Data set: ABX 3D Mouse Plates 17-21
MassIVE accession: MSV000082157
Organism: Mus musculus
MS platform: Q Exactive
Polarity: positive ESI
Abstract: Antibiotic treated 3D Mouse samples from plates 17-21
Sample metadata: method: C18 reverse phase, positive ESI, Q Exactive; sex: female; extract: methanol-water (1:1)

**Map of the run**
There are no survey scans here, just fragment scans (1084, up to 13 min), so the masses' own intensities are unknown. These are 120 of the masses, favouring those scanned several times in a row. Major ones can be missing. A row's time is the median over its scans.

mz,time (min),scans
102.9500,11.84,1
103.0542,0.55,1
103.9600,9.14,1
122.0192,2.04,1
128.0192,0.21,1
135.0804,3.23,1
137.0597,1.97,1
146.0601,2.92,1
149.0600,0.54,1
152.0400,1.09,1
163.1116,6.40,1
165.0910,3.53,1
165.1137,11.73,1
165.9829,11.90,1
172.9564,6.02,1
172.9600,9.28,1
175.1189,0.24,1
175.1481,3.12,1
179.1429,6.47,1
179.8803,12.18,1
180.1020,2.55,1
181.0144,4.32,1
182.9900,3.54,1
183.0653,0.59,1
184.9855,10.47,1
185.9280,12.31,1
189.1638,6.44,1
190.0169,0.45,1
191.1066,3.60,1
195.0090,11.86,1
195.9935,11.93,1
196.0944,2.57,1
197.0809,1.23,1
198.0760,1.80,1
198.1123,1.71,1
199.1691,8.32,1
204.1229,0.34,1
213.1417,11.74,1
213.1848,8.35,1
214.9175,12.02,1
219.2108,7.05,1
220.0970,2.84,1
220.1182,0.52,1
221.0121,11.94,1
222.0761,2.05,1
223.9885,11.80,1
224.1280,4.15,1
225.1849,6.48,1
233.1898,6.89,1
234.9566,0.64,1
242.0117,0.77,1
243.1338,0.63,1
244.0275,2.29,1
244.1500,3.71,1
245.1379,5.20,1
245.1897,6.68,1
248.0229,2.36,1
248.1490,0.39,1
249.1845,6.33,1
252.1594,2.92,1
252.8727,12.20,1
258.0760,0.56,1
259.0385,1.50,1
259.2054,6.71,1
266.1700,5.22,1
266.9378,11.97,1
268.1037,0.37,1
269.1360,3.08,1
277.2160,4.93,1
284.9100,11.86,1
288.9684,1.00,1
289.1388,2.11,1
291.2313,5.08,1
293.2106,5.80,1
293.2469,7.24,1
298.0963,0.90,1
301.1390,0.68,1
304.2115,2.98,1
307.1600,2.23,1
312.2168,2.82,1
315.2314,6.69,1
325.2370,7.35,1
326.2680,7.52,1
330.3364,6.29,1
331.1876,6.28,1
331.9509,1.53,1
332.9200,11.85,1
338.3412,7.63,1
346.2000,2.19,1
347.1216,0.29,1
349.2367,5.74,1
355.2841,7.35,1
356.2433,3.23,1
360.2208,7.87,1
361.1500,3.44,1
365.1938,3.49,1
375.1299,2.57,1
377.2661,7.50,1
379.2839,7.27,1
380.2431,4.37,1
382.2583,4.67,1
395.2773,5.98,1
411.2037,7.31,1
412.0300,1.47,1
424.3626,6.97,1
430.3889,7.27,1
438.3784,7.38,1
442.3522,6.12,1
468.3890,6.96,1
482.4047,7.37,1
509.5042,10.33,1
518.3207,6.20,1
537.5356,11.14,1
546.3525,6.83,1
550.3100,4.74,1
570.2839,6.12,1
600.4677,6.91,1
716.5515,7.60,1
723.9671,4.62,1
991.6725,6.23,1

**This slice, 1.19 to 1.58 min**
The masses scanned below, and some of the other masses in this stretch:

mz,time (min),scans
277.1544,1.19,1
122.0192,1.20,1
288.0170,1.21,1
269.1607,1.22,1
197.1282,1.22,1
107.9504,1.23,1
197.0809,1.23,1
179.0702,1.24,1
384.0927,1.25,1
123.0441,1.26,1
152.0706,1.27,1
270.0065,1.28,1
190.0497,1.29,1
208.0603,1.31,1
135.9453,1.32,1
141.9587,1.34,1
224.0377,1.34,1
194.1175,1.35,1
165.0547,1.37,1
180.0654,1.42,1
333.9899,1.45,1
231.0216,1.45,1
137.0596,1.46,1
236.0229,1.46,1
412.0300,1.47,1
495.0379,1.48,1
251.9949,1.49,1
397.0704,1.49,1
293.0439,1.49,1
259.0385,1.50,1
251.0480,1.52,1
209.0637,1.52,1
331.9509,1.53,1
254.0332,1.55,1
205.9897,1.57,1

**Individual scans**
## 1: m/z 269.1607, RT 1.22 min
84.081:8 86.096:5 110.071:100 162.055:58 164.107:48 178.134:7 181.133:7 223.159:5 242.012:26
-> Likely formula C12H20N4O3 ([M+H]+, ion C12H21N4O3+).
Ranked candidates for C12H20N4O3 [M+H]+:
  Histidinyl-Isoleucine, CCC(C)C(NC(=O)C(N)Cc1c[nH]cn1)C(=O)O 0.22
  Histidinyl-Leucine, CC(C)CC(NC(=O)C(N)Cc1c[nH]cn1)C(=O)O 0.21
  something else 0.57
Fragment ions:
  84.081 C5H10N+
  86.096 C5H12N+
  110.071 C5H8N3+
  162.055 C9H8NO2+
  164.107 C10H14NO+
  178.134 C10H16N3+ (C2H5NO3 lost)
  181.133 C10H17N2O+ (C2H4N2O2 lost)

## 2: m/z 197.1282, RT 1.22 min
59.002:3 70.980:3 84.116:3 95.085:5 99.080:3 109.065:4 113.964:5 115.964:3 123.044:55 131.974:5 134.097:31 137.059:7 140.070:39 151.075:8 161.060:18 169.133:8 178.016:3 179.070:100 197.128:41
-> Best ion formula, uncertain: C10H17N2O2+. The call may need more than this one scan.
Fragment ions:
  95.085 C7H11+
  123.044 C7H7O2+ (C3H10N2 lost)
  134.097 C9H12N+ (CH5NO2 lost)
  137.059 C8H9O2+ (C2H8N2 lost)
  140.070 C7H10NO2+ (C3H7N lost)
  151.075 C9H11O2+ (CH6N2 lost)
  169.133 C9H17N2O+ (CO lost)
  197.128 precursor

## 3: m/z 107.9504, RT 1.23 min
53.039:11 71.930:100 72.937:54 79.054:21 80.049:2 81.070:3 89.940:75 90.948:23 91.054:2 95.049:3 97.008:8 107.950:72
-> Likely inorganic or metal-containing ion.

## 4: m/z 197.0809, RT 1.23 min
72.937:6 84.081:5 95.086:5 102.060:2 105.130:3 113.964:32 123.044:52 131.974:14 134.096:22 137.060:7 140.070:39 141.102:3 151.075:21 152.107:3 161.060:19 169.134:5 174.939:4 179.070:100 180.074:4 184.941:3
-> Likely formula C10H12O4 ([M+H]+, ion C10H13O4+).
Fragment ions:
  95.086 C7H11+
  123.044 C7H7O2+ (C3H6O2 lost)
  137.060 C8H9O2+ (C2H4O2 lost)
  151.075 C9H11O2+ (CH2O2 lost)
  161.060 C10H9O2+ (2 H2O lost)
  179.070 C10H11O3+ (H2O lost)

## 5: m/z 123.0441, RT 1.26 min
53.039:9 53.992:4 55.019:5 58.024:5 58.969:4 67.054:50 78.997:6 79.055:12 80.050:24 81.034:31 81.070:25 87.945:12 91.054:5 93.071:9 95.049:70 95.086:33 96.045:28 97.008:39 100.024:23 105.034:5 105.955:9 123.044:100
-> Composition C7H7O2+; not identified further.

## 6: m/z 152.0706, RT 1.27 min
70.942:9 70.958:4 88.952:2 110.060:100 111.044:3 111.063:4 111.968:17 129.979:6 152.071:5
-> [M+H]+ of C8H9NO2, probably Acetaminophen, CC(=O)Nc1ccc(O)cc1.
Ranked candidates for C8H9NO2 [M+H]+:
  Acetaminophen, CC(=O)Nc1ccc(O)cc1 0.73
  2-Acetamidophenol, CC(=O)Nc1ccccc1O 0.05
  something else 0.22
Fragment ions:
  110.060 C6H8NO+ (C2H2O lost)
  152.071 precursor

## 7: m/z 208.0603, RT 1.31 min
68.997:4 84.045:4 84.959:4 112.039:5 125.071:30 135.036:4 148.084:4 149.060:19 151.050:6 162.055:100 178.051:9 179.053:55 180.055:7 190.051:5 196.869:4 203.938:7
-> Composition C10H10NO4+; not identified further.
Fragment ions:
  112.039 C5H6NO2+ (C5H4O2 lost)
  149.060 C9H9O2+ (CHNO2 lost)
  162.055 C9H8NO2+ (CH2O2 lost)
  178.051 C9H8NO3+ (CH2O lost)
  190.051 C10H8NO3+ (H2O lost)

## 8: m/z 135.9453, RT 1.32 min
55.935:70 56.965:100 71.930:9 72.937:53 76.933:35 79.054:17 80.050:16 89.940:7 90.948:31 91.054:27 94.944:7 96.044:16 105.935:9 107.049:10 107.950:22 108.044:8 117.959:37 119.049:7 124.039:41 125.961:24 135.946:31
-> Likely inorganic or metal-containing ion.

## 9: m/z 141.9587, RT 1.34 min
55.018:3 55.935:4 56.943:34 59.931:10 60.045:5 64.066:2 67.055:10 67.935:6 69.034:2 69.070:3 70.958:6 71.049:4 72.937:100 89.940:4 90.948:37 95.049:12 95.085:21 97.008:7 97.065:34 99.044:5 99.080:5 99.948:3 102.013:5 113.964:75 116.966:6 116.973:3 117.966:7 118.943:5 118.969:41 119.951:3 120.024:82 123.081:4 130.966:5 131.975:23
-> Likely inorganic or metal-containing ion.

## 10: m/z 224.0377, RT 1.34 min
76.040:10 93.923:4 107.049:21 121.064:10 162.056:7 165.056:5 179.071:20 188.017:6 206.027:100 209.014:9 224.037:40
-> Level 4: C10H9NO3S | [M+H]+.
Fragment ions:
  76.040 C2H6NO2+
  107.049 C7H7O+
  121.064 C8H9O+
  162.056 C9H8NO2+ (CH2OS lost)
  188.017 C10H6NOS+ (2 H2O lost)
  206.027 C10H8NO2S+ (H2O lost)
  224.037 precursor

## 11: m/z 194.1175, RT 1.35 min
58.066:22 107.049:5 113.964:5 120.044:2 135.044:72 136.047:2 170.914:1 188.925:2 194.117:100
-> [M]+ of C11H16NO2; best candidate, uncertain: (4-carboxyphenyl)methyl-trimethylazanium, C[N+](C)(C)Cc1ccc(C(=O)O)cc1.
Ranked candidates for C11H16NO2 [M]+:
  (4-carboxyphenyl)methyl-trimethylazanium, C[N+](C)(C)Cc1ccc(C(=O)O)cc1 0.57
  (3-carboxyphenyl)methyl-trimethylazanium, C[N+](C)(C)Cc1cccc(C(=O)O)c1 0.06
  something else 0.37
Fragment ions:
  58.066 C3H8N+
  107.049 C7H7O+ (C4H9NO lost)
  135.044 C8H7O2+ (C3H9N lost)
  194.117 precursor

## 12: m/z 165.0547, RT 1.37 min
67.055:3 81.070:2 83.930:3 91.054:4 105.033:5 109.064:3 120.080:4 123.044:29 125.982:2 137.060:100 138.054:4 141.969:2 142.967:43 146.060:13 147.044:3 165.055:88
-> Composition C9H9O3+; not identified further.
Fragment ions:
  91.054 C7H7+ (C2H2O3 lost)
  105.033 C7H5O+ (C2H4O2 lost)
  123.044 C7H7O2+ (C2H2O lost)
  137.060 C8H9O2+ (CO lost)
  165.055 precursor

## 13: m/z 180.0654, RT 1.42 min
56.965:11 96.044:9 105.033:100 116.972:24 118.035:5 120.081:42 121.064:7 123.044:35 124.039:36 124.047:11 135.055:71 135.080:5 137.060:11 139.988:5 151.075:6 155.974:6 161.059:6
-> Likely formula C9H9NO3 ([M+H]+, ion C9H10NO3+).
Ranked candidates for C9H9NO3 [M+H]+:
  Hippuric acid, O=C(O)CNC(=O)c1ccccc1 0.34
  O=C(O)CNC=C1C=CC=CC1=O 0.04
  Erbstatin, O=CNC=Cc1cc(O)ccc1O 0.03
  something else 0.59
Fragment ions:
  96.044 C5H6NO+ (C4H4O2 lost)
  105.033 C7H5O+ (C2H5NO2 lost)
  121.064 C8H9O+ (CHNO2 lost)
  123.044 C7H7O2+ (C2H3NO lost)
  124.039 C6H6NO2+ (C3H4O lost)

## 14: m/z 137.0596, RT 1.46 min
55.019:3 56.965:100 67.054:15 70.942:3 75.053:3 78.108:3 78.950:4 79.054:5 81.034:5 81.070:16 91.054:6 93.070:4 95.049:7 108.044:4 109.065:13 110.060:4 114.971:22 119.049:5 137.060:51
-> Composition C8H9O2+; not identified further.

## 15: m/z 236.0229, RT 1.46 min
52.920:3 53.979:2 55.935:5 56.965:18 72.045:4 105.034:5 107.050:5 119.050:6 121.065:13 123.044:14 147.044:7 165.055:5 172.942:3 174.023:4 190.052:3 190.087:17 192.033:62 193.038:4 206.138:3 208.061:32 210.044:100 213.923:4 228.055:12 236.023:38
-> Reads as calcium adduct ion (CaC9H10NO4+).

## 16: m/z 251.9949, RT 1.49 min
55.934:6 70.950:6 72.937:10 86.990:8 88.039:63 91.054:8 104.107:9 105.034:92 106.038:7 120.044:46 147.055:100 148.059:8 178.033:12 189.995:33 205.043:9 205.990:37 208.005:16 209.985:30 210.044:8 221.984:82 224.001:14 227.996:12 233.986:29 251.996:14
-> Mass differences fit H2O to 233.986, CH2O to 221.984, C2H2O to 209.985, CH2O2 to 205.990. Formula: undetermined. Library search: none.

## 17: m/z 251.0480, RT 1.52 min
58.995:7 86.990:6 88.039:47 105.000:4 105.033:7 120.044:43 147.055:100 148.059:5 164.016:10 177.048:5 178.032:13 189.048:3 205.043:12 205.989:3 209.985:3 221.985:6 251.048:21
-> Likely formula C11H10N2O3S ([M+H]+, ion C11H11N2O3S+).
Ranked candidates for C11H10N2O3S [M+H]+:
  O=C(O)C1CSC2(N1)C(=O)Nc1ccccc12 0.26
  O=C(O)C1CSC2Nc3ccccc3C(=O)N21 (in silico) 0.09
  something else 0.65
Fragment ions:
  58.995 C2H3S+
  86.990 C3H3OS+
  88.039 C3H6NO2+
  105.000 C3H5O2S+
  105.033 C7H5O+
  120.044 C7H6NO+
  147.055 C8H7N2O+
  164.016 C8H6NOS+ (C3H5NO2 lost)
  177.048 C9H9N2S+ (C2H2O3 lost)
  178.032 C9H8NOS+ (C2H3NO2 lost)
  205.043 C10H9N2OS+ (CH2O2 lost)
  251.048 precursor

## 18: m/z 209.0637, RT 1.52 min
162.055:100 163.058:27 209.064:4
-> Likely formula C10H9NO4 ([M+H]+, ion C10H10NO4+). What was isolated is the M+1 isotope of that ion.

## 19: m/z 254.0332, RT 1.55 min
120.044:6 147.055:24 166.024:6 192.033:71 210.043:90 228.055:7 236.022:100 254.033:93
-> Reads as calcium adduct ion (CaC9H12NO5+).

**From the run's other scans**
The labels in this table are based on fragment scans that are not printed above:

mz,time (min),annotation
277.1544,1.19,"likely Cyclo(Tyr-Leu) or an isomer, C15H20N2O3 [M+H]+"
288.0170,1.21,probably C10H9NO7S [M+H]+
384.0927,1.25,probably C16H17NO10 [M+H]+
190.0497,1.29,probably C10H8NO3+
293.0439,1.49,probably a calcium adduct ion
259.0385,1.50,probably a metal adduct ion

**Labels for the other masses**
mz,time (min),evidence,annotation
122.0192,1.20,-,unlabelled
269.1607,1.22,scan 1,probably C12H20N4O3 [M+H]+
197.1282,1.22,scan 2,tentatively C10H17N2O2+
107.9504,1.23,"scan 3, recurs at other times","probably an inorganic or metal-containing ion (perhaps background, or a peak's tail)"
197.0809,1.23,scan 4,probably C10H12O4 [M+H]+
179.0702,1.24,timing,probably [M+H-H2O]+ of the molecule that gives 197.0809 (C10H12O4)
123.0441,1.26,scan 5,probably C7H7O2+
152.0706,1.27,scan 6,"likely Acetaminophen, C8H9NO2 [M+H]+"
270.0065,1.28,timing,probably [M+H-H2O]+ of the molecule that gives 288.0170 (C10H9NO7S)
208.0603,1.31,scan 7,C10H10NO4+
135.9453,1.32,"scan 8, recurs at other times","probably an inorganic or metal-containing ion (perhaps background, or a peak's tail)"
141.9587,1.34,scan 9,probably an inorganic or metal-containing ion
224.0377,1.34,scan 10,probably C10H9NO3S [M+H]+
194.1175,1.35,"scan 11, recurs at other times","tentatively (4-carboxyphenyl)methyl-trimethylazanium, C11H16NO2 [M]+, usually a lab contaminant (perhaps background, or a peak's tail)"
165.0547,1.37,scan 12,C9H9O3+
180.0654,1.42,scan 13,probably C9H9NO3 [M+H]+
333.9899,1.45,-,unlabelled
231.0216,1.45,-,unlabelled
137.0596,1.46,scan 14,probably C8H9O2+
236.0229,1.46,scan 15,probably a calcium adduct ion
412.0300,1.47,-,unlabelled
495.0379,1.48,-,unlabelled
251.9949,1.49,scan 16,unlabelled
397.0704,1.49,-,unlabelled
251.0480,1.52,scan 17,probably C11H10N2O3S [M+H]+
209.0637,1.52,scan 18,perhaps an isotope peak of C10H10NO4+
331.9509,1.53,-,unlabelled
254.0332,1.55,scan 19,probably a calcium adduct ion
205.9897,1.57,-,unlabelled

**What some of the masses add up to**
- At 1.21 min, 2 masses probably come from one molecule, C10H9NO7S: 288.0170 [M+H]+ and 270.0065 [M+H-H2O]+.
- At 1.23 min, 2 masses probably come from one molecule, C10H12O4: 197.0809 [M+H]+ and 179.0702 [M+H-H2O]+.